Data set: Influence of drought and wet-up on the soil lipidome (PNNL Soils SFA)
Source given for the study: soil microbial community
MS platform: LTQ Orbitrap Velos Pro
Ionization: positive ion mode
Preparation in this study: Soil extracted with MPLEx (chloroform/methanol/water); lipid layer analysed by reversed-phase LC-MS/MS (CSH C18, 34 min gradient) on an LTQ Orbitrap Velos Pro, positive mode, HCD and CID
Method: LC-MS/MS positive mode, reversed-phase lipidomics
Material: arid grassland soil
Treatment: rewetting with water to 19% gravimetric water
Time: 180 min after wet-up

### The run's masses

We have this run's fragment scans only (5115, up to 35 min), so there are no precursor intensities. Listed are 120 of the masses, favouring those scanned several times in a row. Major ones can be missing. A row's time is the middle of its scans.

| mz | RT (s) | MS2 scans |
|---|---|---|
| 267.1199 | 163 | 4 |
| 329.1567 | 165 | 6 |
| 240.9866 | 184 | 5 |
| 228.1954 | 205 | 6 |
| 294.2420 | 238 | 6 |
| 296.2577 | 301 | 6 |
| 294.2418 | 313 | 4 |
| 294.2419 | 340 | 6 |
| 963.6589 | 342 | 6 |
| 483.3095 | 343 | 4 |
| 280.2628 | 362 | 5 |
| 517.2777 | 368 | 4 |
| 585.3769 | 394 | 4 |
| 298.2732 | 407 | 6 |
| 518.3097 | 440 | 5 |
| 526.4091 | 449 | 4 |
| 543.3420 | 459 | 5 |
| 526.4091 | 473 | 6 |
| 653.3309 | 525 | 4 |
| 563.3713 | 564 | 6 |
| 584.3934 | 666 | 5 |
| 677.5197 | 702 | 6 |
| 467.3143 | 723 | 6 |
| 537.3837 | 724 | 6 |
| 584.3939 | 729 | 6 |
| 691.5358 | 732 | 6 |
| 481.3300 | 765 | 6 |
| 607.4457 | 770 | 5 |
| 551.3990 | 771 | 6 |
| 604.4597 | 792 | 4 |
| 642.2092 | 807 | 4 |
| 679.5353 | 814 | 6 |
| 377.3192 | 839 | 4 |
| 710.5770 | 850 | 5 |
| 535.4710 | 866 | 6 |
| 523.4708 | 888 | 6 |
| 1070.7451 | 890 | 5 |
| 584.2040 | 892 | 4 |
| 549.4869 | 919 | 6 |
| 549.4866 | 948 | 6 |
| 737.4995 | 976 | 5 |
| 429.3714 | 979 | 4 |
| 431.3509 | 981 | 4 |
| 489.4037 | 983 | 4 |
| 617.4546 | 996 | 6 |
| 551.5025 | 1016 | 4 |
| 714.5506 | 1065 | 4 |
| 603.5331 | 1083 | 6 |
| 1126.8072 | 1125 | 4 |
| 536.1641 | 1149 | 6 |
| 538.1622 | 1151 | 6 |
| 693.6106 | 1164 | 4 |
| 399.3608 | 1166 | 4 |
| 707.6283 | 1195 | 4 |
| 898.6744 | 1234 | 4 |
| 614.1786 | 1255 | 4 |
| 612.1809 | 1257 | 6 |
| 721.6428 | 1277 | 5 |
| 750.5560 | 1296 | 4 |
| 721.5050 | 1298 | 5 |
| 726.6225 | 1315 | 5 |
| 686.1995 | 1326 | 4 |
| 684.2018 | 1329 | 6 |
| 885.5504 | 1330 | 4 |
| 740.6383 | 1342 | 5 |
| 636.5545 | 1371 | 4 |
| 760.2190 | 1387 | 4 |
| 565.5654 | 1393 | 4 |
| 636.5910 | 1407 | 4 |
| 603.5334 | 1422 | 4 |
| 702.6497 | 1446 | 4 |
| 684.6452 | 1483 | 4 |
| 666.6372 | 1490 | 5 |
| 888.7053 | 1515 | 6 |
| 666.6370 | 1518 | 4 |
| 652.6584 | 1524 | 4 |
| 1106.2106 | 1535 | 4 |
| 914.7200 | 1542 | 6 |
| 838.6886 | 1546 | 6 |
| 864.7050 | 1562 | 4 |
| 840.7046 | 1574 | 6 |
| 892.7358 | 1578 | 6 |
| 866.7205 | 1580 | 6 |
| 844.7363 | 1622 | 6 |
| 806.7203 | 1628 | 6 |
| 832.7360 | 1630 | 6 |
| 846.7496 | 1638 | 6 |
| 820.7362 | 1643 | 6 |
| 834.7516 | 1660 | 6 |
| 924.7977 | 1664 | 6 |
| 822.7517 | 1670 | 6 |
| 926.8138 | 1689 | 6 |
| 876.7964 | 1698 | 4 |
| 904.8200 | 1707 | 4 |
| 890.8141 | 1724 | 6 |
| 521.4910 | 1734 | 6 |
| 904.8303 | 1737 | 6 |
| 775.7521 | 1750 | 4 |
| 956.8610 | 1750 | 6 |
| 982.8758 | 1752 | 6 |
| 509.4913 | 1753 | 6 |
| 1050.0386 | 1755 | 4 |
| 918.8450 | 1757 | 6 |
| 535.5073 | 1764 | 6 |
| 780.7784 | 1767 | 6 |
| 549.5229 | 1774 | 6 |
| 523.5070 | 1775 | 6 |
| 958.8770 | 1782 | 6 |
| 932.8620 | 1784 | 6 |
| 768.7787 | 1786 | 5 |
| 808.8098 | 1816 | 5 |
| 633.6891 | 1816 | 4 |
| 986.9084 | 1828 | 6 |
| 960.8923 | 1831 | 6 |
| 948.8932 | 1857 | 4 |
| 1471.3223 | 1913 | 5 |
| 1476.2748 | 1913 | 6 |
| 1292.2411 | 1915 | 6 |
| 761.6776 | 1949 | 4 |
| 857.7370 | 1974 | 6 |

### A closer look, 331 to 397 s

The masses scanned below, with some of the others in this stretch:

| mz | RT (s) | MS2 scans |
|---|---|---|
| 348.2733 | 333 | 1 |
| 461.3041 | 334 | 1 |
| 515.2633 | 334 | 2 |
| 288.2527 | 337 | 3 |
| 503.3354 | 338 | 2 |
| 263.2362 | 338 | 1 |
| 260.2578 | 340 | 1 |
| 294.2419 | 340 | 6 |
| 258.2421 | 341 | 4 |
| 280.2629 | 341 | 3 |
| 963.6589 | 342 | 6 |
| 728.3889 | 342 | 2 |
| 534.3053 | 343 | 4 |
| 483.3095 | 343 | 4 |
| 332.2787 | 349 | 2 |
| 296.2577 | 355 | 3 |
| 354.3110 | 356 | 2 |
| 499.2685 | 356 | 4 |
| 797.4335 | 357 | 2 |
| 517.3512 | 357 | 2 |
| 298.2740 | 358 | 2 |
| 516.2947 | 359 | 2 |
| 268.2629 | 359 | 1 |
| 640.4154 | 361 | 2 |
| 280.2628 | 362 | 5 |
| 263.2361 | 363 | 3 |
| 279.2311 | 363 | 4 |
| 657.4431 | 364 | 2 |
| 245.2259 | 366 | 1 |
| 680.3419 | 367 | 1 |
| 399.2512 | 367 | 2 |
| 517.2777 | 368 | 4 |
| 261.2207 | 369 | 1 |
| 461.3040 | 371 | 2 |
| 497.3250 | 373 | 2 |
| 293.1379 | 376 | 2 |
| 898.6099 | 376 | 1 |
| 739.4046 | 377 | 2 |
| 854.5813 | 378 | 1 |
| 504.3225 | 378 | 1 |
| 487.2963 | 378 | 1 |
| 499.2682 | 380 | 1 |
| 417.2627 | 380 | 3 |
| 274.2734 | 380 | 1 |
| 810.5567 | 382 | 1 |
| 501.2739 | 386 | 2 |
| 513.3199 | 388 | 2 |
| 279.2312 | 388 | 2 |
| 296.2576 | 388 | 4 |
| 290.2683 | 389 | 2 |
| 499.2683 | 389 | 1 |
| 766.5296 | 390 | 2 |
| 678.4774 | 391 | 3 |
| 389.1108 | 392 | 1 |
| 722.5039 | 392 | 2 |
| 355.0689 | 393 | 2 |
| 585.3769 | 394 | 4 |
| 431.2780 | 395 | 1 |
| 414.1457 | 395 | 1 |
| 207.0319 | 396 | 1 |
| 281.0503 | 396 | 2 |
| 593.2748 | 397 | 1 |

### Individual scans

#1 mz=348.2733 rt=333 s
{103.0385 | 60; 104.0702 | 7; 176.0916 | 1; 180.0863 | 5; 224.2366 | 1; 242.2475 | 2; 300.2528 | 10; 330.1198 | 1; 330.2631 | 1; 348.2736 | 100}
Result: Best ion formula, uncertain: C18H38NO5+.
Fragment ions: 348.2736 C18H38NO5+ (precursor); 300.2528 C17H34NO3+ (loss of CH4O2); 180.0863 C6H14NO5+ (loss of C12H24); 104.0702 C4H10NO2+; 103.0385 C4H7O3+

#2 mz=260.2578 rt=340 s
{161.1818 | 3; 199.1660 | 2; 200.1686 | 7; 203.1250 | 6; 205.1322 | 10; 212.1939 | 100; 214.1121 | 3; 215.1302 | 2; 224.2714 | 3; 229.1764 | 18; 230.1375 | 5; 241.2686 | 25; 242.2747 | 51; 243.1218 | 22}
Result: Best ion formula, uncertain: C15H34NO2+. Some main peaks are unassigned, so the spectrum may be mixed.

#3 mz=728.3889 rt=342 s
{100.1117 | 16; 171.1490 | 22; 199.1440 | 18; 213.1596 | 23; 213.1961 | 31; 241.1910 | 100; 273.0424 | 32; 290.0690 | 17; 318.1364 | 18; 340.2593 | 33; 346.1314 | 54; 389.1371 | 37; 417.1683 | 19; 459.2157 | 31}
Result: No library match. No confident formula. Fragments with one fitting formula: 171.1490 C9H19N2O+, 100.1117 C6H14N+.

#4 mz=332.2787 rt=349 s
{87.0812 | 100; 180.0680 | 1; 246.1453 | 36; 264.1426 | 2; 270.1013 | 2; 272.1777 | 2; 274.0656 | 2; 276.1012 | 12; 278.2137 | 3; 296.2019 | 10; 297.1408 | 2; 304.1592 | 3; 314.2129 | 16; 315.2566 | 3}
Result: Best ion formula, uncertain: C18H38NO4+.

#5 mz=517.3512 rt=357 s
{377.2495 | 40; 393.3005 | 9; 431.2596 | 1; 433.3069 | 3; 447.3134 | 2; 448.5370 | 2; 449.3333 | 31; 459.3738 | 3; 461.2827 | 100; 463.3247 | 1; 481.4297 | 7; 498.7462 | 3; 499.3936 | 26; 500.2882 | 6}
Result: Ion formula C31H49O6+; adduct and structure open. This scan alone may not settle the call. Some main peaks are unassigned, so the spectrum may be mixed.

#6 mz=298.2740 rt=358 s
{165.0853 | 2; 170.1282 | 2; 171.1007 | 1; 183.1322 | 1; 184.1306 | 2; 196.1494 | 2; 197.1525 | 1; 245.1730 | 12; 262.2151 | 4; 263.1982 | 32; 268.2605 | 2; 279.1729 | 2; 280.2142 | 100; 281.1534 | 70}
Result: Best ion formula, uncertain: C18H36NO2+. This scan alone may not settle the call. Some main peaks are unassigned, so the spectrum may be mixed.

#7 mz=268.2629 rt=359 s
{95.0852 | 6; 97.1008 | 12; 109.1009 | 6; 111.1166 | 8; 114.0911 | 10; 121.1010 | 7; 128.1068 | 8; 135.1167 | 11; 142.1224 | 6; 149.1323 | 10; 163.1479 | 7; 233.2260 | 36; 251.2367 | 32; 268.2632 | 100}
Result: A weak lead: FA 17:1 amide, C17H33NO, [M+H]+.
Fragment ions: 268.2632 C17H34NO+ (precursor); 251.2367 C17H31O+ (loss of NH3); 233.2260 C17H29+ (loss of H2O + NH3); 142.1224 C8H16NO+ (loss of C9H18); 135.1167 C10H15+; 128.1068 C7H14NO+ (loss of C10H20); 121.1010 C9H13+; 114.0911 C6H12NO+ (loss of C11H22); 111.1166 C8H15+ (loss of C9H19NO); 109.1009 C8H13+ (loss of C9H21NO); 97.1008 C7H13+ (loss of C10H21NO); 95.0852 C7H11+ (loss of C10H23NO)

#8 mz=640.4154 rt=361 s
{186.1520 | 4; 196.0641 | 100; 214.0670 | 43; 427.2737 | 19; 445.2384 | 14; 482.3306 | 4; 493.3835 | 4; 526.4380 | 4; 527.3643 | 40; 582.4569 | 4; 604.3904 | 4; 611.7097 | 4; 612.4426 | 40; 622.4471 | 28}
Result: Ion formula C33H58N3O9+; adduct and structure open. This scan alone may not settle the call.

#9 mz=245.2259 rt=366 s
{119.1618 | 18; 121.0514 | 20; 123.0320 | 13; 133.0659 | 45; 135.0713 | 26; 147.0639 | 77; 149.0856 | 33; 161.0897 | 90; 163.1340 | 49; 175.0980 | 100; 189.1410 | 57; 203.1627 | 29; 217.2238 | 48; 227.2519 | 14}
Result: Ion formula C18H29+; adduct and structure open. This scan alone may not settle the call. Some main peaks are unassigned, so the spectrum may be mixed.

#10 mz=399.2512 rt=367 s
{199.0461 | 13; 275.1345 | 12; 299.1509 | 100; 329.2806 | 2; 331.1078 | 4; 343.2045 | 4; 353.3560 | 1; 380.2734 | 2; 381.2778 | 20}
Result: Best ion formula, uncertain: C18H40O7P+. This scan alone may not settle the call. Some main peaks are unassigned, so the spectrum may be mixed.

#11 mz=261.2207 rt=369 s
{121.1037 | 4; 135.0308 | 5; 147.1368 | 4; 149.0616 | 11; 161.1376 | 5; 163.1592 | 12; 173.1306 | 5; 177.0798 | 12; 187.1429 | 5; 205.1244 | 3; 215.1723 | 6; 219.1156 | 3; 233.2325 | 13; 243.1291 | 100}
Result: Ion formula C18H29O+; adduct and structure open. This scan alone may not settle the call. Some main peaks are unassigned, so the spectrum may be mixed.

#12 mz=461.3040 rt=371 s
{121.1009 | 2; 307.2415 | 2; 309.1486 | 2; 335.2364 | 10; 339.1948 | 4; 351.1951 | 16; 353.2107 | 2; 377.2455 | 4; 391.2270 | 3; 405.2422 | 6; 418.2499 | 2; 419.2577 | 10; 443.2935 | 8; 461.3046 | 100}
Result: Formula only (level 4): ion C31H41O3+; adduct uncertain.
Fragment ions: 461.3046 C31H41O3+ (precursor); 443.2935 C31H39O2+ (loss of H2O); 419.2577 C28H35O3+ (loss of C3H6); 418.2499 C28H34O3+•; 405.2422 C27H33O3+ (loss of C4H8); 391.2270 C26H31O3+ (loss of C5H10); 377.2455 C26H33O2+ (loss of C5H8O); 353.2107 C23H29O3+ (loss of C8H12); 351.1951 C23H27O3+ (loss of C8H14); 339.1948 C22H27O3+ (loss of C9H14); 335.2364 C24H31O+ (loss of C7H10O2); 309.1486 C20H21O3+ (loss of C11H20); 307.2415 C23H31+ (loss of C8H10O3); 121.1009 C9H13+

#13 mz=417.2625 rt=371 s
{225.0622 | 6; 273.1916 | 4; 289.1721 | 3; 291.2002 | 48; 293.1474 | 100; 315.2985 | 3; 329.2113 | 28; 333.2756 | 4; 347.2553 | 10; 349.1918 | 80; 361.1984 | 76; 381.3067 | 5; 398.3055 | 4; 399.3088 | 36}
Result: Ion formula C25H37O5+; adduct and structure open. This scan alone may not settle the call. Some main peaks are unassigned, so the spectrum may be mixed.

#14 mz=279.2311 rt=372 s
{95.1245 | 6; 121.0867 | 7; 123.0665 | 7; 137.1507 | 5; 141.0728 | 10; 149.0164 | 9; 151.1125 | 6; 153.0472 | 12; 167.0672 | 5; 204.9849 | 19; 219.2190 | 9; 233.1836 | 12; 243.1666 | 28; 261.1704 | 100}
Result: Best ion formula, uncertain: C18H31O2+. This ion alone may not settle the call. Some main peaks are unassigned, so the spectrum may be mixed.

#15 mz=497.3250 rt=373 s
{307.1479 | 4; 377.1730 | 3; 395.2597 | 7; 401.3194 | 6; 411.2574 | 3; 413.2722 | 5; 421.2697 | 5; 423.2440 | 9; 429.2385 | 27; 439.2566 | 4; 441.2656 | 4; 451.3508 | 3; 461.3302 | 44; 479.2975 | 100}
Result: Ion formula C31H45O5+; adduct and structure open. This scan alone may not settle the call. Some main peaks are unassigned, so the spectrum may be mixed.

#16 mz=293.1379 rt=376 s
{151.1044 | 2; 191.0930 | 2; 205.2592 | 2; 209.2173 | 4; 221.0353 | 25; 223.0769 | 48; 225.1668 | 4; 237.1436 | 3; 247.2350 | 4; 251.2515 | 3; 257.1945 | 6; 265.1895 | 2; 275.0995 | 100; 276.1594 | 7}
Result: Ion formula C16H21O5+; adduct and structure open. This scan alone may not settle the call. Some main peaks are unassigned, so the spectrum may be mixed.

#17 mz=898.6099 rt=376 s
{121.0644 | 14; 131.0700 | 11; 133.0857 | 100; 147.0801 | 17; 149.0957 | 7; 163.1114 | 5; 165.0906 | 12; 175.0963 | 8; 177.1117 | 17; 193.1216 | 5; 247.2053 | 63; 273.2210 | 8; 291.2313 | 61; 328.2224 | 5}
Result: Tentatively CCCCCCCCCc1ccc(OCCOCCOCCOCCOCCOCCOCCOCCOCCOCCOCCOCCOCCOCCOCCO)cc1 or a related isomer (C45H84O16, [M+NH4]+).
Candidates for C45H84O16 [M+NH4]+, with the chance of each: CCCCCCCCCc1ccc(OCCOCCOCCOCCOCCOCCOCCOCCOCCOCCOCCOCCOCCOCCOCCO)cc1 25%; CCCCCC(C)(CC)c1ccc(OCCOCCOCCOCCOCCOCCOCCOCCOCCOCCOCCOCCOCCOCCOCCO)cc1 4%; something else 71%
Fragment ions: 291.2313 C19H31O2+; 273.2210 C19H29O+; 247.2053 C17H27O+; 193.1216 C12H17O2+; 177.1117 C8H17O4+; 175.0963 C8H15O4+; 165.0906 C10H13O2+; 163.1114 C11H15O+; 149.0957 C10H13O+; 147.0801 C10H11O+; 133.0857 C6H13O3+; 131.0700 C6H11O3+; 121.0644 C8H9O+

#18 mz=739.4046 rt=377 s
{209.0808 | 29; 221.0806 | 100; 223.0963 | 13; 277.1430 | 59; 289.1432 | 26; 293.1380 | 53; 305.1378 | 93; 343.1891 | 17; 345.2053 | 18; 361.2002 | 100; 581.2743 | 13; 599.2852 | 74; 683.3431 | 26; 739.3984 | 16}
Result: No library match. Formula candidates: C42H59O11+, score 0.27. Neutral losses: C4H8 to 683.3431.

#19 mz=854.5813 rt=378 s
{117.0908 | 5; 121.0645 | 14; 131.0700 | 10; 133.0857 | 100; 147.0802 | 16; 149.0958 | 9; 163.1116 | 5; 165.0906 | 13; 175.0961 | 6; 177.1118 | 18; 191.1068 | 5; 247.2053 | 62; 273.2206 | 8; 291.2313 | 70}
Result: Tentatively CCCCCCCCCc1ccc(OCCOCCOCCOCCOCCOCCOCCOCCOCCOCCOCCOCCOCCOCCO)cc1 or a related isomer (C43H80O15, [M+NH4]+). Likely class: Phenol ethers.
Candidates for C43H80O15 [M+NH4]+, with the chance of each: CCCCCCCCCc1ccc(OCCOCCOCCOCCOCCOCCOCCOCCOCCOCCOCCOCCOCCOCCO)cc1 23%; CCC(C)CCC(CC)c1ccc(OCCOCCOCCOCCOCCOCCOCCOCCOCCOCCOCCOCCOCCOCCO)cc1 4%; CCCCCCC(C)(C)c1ccc(OCCOCCOCCOCCOCCOCCOCCOCCOCCOCCOCCOCCOCCOCCO)cc1 3%; something else 70%
Fragment ions: 291.2313 C19H31O2+; 273.2206 C19H29O+; 247.2053 C17H27O+; 191.1068 C12H15O2+; 177.1118 C8H17O4+; 175.0961 C8H15O4+; 165.0906 C10H13O2+; 163.1116 C11H15O+; 149.0958 C10H13O+; 147.0802 C10H11O+; 133.0857 C6H13O3+; 131.0700 C6H11O3+; 121.0645 C8H9O+; 117.0908 C6H13O2+

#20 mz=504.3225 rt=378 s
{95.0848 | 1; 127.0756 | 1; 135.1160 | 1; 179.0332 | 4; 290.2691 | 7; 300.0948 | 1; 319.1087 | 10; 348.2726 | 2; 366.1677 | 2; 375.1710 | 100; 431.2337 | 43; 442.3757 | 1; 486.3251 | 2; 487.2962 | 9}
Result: Best ion formula, uncertain: C29H47NO4P+.
Candidates for C29H43O4P [M+NH4]+, with the chance of each: CC(C)(C)c1cc2c(c(C(C)(C)C)c1)OP(=O)(O)Oc1c(cc(C(C)(C)C)cc1C(C)(C)C)C2 47%; something else 53%
Fragment ions: 487.2962 C29H44O4P+ (loss of NH3); 431.2337 C25H36O4P+ (loss of C4H11N); 375.1710 C21H28O4P+ (loss of C8H19N); 319.1087 C17H20O4P+ (loss of C12H27N)

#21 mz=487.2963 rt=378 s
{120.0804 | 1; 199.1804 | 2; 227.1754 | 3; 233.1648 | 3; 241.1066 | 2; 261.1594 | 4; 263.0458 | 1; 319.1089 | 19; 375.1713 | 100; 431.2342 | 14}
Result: [M+H]+ of C29H43O4P; best candidate, uncertain: CC(C)(C)c1cc2c(c(C(C)(C)C)c1)OP(=O)(O)Oc1c(cc(C(C)(C)C)cc1C(C)(C)C)C2. Likely class: Organic phosphoric acids and derivatives.
Candidates for C29H43O4P [M+H]+, with the chance of each: CC(C)(C)c1cc2c(c(C(C)(C)C)c1)OP(=O)(O)Oc1c(cc(C(C)(C)C)cc1C(C)(C)C)C2 53%; CC(C)(C)c1ccc2c(C(C)(C)C)c1Cc1c(C(C)(C)C)ccc(c1C(C)(C)C)OP(=O)(O)O2 4%; COP1(=O)Oc2c(cc(C(C)(C)C)cc2C(C)(C)C)-c2cc(C(C)(C)C)cc(C(C)(C)C)c2O1 4%; CC(C)(C)c1cc2c(c(C(C)(C)C)c1)Cc1c(cc(C(C)(C)C)cc1C(C)(C)C)OP(=O)(O)O2 4%; something else 35%
Fragment ions: 431.2342 C25H36O4P+ (loss of C4H8); 375.1713 C21H28O4P+ (loss of C8H16); 319.1089 C17H20O4P+ (loss of C12H24)

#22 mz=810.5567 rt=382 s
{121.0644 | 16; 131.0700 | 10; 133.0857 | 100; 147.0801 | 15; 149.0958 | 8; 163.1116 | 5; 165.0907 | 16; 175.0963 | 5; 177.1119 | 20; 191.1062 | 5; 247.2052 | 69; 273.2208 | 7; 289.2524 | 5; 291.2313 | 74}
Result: Tentatively CCCCCCCCCc1ccc(OCCOCCOCCOCCOCCOCCOCCOCCOCCOCCOCCOCCOCCO)cc1 or a related isomer (C41H76O14, [M+NH4]+). Likely class: Phenol ethers.
Candidates for C41H76O14 [M+NH4]+, with the chance of each: CCCCCCCCCc1ccc(OCCOCCOCCOCCOCCOCCOCCOCCOCCOCCOCCOCCOCCO)cc1 38%; CCC(C)CCC(CC)c1ccc(OCCOCCOCCOCCOCCOCCOCCOCCOCCOCCOCCOCCOCCO)cc1 6%; CCCCCCC(C)(C)c1ccc(OCCOCCOCCOCCOCCOCCOCCOCCOCCOCCOCCOCCOCCO)cc1 5%; CCCCCC(C)(CC)c1ccc(OCCOCCOCCOCCOCCOCCOCCOCCOCCOCCOCCOCCOCCO)cc1 4%; something else 47%
Fragment ions: 291.2313 C19H31O2+; 289.2524 C20H33O+; 273.2208 C19H29O+; 247.2052 C17H27O+; 191.1062 C12H15O2+; 177.1119 C8H17O4+; 175.0963 C8H15O4+; 165.0907 C10H13O2+; 163.1116 C11H15O+; 149.0958 C10H13O+; 147.0801 C10H11O+; 133.0857 C6H13O3+; 131.0700 C6H11O3+; 121.0644 C8H9O+

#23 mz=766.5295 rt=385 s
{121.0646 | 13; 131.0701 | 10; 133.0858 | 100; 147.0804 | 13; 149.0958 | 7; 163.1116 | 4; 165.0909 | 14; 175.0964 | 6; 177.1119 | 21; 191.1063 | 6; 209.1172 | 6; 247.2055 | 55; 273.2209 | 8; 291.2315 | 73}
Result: Tentatively CCCCCCCCCc1ccc(OCCOCCOCCOCCOCCOCCOCCOCCOCCOCCOCCOCCO)cc1 or a related isomer (C39H72O13, [M+NH4]+). Likely class: Phenol ethers.
Candidates for C39H72O13 [M+NH4]+, with the chance of each: CCCCCCCCCc1ccc(OCCOCCOCCOCCOCCOCCOCCOCCOCCOCCOCCOCCO)cc1 36%; CCC(C)CCC(CC)c1ccc(OCCOCCOCCOCCOCCOCCOCCOCCOCCOCCOCCOCCO)cc1 4%; CCCCCCC(C)(C)c1ccc(OCCOCCOCCOCCOCCOCCOCCOCCOCCOCCOCCOCCO)cc1 3%; something else 57%
Fragment ions: 291.2315 C19H31O2+; 273.2209 C19H29O+; 247.2055 C17H27O+; 209.1172 C12H17O3+; 191.1063 C12H15O2+; 177.1119 C8H17O4+; 175.0964 C8H15O4+; 165.0909 C10H13O2+; 163.1116 C11H15O+; 149.0958 C10H13O+; 147.0804 C10H11O+; 133.0858 C6H13O3+; 131.0701 C6H11O3+; 121.0646 C8H9O+

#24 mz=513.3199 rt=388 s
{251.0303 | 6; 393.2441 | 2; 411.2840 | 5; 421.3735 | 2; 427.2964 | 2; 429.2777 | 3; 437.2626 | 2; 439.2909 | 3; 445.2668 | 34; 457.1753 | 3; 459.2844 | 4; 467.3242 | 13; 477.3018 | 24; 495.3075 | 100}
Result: Ion C31H45O6+, likely [M+H]+ of C31H44O6; structure open. This scan alone may not settle the call.
Candidates for C31H44O6 [M+H]+, with the chance of each: CC(C)=CCC12OC3(O)C(CC=C(C)C)(CC(CC=C(C)C=O)C(C)(C)C3(C(=O)CC(C)C)C1=O)C2=O 13%; something else 87%
Fragment ions: 495.3075 C31H43O5+ (loss of H2O)

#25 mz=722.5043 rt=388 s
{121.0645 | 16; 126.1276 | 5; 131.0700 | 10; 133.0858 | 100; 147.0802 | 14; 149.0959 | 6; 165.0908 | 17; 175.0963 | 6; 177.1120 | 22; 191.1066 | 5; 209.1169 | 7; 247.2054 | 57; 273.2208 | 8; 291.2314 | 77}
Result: Ion formula C37H72NO12+; adduct and structure open. Likely class: Phenol ethers.
Fragment ions: 291.2314 C19H31O2+; 273.2208 C19H29O+; 247.2054 C17H27O+; 209.1169 C12H17O3+; 191.1066 C12H15O2+; 177.1120 C8H17O4+; 175.0963 C8H15O4+; 165.0908 C10H13O2+; 149.0959 C10H13O+; 147.0802 C10H11O+; 133.0858 C6H13O3+; 131.0700 C6H11O3+; 121.0645 C8H9O+

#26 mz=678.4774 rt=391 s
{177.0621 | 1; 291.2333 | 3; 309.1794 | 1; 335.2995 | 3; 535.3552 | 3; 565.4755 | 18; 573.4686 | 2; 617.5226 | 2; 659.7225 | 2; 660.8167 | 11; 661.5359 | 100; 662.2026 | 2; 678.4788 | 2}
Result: Ion formula C35H68NO11+; adduct and structure open. This scan alone may not settle the call. Some main peaks are unassigned, so the spectrum may be mixed.

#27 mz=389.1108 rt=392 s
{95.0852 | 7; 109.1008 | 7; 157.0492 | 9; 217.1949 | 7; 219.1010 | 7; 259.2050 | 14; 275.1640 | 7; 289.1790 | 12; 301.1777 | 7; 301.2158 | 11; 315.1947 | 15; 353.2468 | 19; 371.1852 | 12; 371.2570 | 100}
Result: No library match. No confident formula. Fragments with one fitting formula: 157.0492 C7H9O4+, 109.1008 C8H13+, 95.0852 C7H11+.

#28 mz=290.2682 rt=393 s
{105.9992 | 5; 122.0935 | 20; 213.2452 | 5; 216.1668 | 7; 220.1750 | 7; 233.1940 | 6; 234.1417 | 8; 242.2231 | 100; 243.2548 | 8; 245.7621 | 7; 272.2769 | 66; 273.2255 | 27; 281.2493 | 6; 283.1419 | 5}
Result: Best ion formula, uncertain: C16H36NO3+. Some main peaks are unassigned, so the spectrum may be mixed.

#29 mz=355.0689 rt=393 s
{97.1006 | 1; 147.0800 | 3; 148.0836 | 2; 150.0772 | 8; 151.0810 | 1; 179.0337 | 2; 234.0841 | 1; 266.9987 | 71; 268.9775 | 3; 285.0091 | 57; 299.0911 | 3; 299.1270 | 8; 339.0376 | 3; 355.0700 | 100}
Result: Likely siloxane background ion.

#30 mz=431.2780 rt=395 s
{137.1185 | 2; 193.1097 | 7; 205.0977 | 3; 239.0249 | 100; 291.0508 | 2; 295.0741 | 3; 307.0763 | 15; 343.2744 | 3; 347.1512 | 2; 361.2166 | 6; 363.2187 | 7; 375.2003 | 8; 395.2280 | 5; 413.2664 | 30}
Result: Best ion formula, uncertain: C26H39O5+. This scan alone may not settle the call. Some main peaks are unassigned, so the spectrum may be mixed.

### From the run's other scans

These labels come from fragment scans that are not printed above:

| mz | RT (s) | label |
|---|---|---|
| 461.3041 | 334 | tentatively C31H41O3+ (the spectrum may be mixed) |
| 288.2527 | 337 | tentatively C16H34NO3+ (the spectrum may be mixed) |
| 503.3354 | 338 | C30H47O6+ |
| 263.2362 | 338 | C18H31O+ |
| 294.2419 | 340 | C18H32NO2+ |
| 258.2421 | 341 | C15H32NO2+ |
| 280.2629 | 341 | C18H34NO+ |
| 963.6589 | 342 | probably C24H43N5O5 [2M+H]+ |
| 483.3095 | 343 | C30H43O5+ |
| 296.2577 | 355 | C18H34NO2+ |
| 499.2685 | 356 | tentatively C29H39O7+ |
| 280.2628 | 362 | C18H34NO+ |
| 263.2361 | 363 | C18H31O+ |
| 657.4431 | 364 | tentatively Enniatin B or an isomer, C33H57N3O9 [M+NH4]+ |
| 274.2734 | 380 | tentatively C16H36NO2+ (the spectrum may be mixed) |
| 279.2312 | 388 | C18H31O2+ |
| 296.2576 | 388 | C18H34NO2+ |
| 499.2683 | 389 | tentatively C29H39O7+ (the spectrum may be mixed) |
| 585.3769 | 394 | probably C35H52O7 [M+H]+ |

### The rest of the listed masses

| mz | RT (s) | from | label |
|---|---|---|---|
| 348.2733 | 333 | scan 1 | tentatively C18H38NO5+ |
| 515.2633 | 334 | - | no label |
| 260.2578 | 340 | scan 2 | tentatively C15H34NO2+ (the spectrum may be mixed) |
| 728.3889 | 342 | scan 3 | no label |
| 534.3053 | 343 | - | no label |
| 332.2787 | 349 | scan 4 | tentatively C18H38NO4+ |
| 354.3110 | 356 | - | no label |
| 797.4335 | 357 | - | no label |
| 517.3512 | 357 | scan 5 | probably C31H49O6+ (the spectrum may be mixed) |
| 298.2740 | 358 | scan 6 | tentatively C18H36NO2+ (the spectrum may be mixed) |
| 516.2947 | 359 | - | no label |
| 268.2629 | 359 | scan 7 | tentatively FA 17:1 amide, C17H33NO [M+H]+, usually a lab contaminant |
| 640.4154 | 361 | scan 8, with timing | probably [M+H]+ of the molecule that gives 657.4431 (tentatively Enniatin B or an isomer) |
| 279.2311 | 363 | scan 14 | tentatively C18H31O2+ (the spectrum may be mixed) |
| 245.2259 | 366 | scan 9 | probably C18H29+ (the spectrum may be mixed) |
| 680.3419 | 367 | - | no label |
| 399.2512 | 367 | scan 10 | tentatively C18H40O7P+ (the spectrum may be mixed) |
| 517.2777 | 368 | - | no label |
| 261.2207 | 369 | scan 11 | probably C18H29O+ (the spectrum may be mixed) |
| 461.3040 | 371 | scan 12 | C31H41O3+ |
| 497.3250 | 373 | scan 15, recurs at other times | probably C31H45O5+ (the spectrum may be mixed) (perhaps background, or a peak's tail) |
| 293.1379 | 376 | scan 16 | probably C16H21O5+ (the spectrum may be mixed) |
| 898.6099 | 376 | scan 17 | tentatively CCCCCCCCCc1ccc(OCCOCCOCCOCCOCCOCCOCCOCCOCCOCCOCCOCCOCCOCCOCCO)cc1 or an isomer, C45H84O16 [M+NH4]+, usually a lab contaminant |
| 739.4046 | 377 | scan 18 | no label |
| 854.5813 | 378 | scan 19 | tentatively CCCCCCCCCc1ccc(OCCOCCOCCOCCOCCOCCOCCOCCOCCOCCOCCOCCOCCOCCO)cc1 or an isomer, C43H80O15 [M+NH4]+, usually a lab contaminant |
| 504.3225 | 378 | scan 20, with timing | probably [M+NH4]+ of the molecule that gives 487.2963 (C29H43O4P), usually a lab contaminant |
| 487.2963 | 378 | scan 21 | tentatively CC(C)(C)c1cc2c(c(C(C)(C)C)c1)OP(=O)(O)Oc1c(cc(C(C)(C)C)cc1C(C)(C)C)C2, C29H43O4P [M+H]+, usually a lab contaminant |
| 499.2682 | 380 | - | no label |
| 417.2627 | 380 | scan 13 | probably C25H37O5+ (the spectrum may be mixed) |
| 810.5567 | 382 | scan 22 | tentatively CCCCCCCCCc1ccc(OCCOCCOCCOCCOCCOCCOCCOCCOCCOCCOCCOCCOCCO)cc1 or an isomer, C41H76O14 [M+NH4]+, usually a lab contaminant |
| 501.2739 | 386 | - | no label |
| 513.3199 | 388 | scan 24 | probably C31H44O6 [M+H]+ |
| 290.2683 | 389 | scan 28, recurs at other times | tentatively C16H36NO3+ (the spectrum may be mixed) (perhaps background, or a peak's tail) |
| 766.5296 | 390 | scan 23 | tentatively CCCCCCCCCc1ccc(OCCOCCOCCOCCOCCOCCOCCOCCOCCOCCOCCOCCO)cc1 or an isomer, C39H72O13 [M+NH4]+, usually a lab contaminant |
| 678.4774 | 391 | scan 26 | probably C35H68NO11+ (the spectrum may be mixed), in a PEG-type series, so probably a contaminant |
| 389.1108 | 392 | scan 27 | no label |
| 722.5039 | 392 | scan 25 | C37H72NO12+, in a PEG-type series, so probably a contaminant |
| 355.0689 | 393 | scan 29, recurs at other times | probably a siloxane background ion (perhaps background, or a peak's tail) |
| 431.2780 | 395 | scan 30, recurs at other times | tentatively C26H39O5+ (the spectrum may be mixed) (perhaps background, or a peak's tail) |
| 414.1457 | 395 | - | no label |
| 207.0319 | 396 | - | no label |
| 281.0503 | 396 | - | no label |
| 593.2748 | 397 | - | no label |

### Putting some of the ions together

- At 364 s, 2 masses probably come from one molecule, tentatively Enniatin B or an isomer (C33H57N3O9): 657.4431 [M+NH4]+ and 640.4154 [M+H]+.
- At 378 s, 2 masses probably come from one molecule, tentatively CC(C)(C)c1cc2c(c(C(C)(C)C)c1)OP(=O)(O)Oc1c(cc(C(C)(C)C)cc1C(C)(C)C)C2 (C29H43O4P), usually a lab contaminant: 487.2963 [M+H]+ and 504.3225 [M+NH4]+.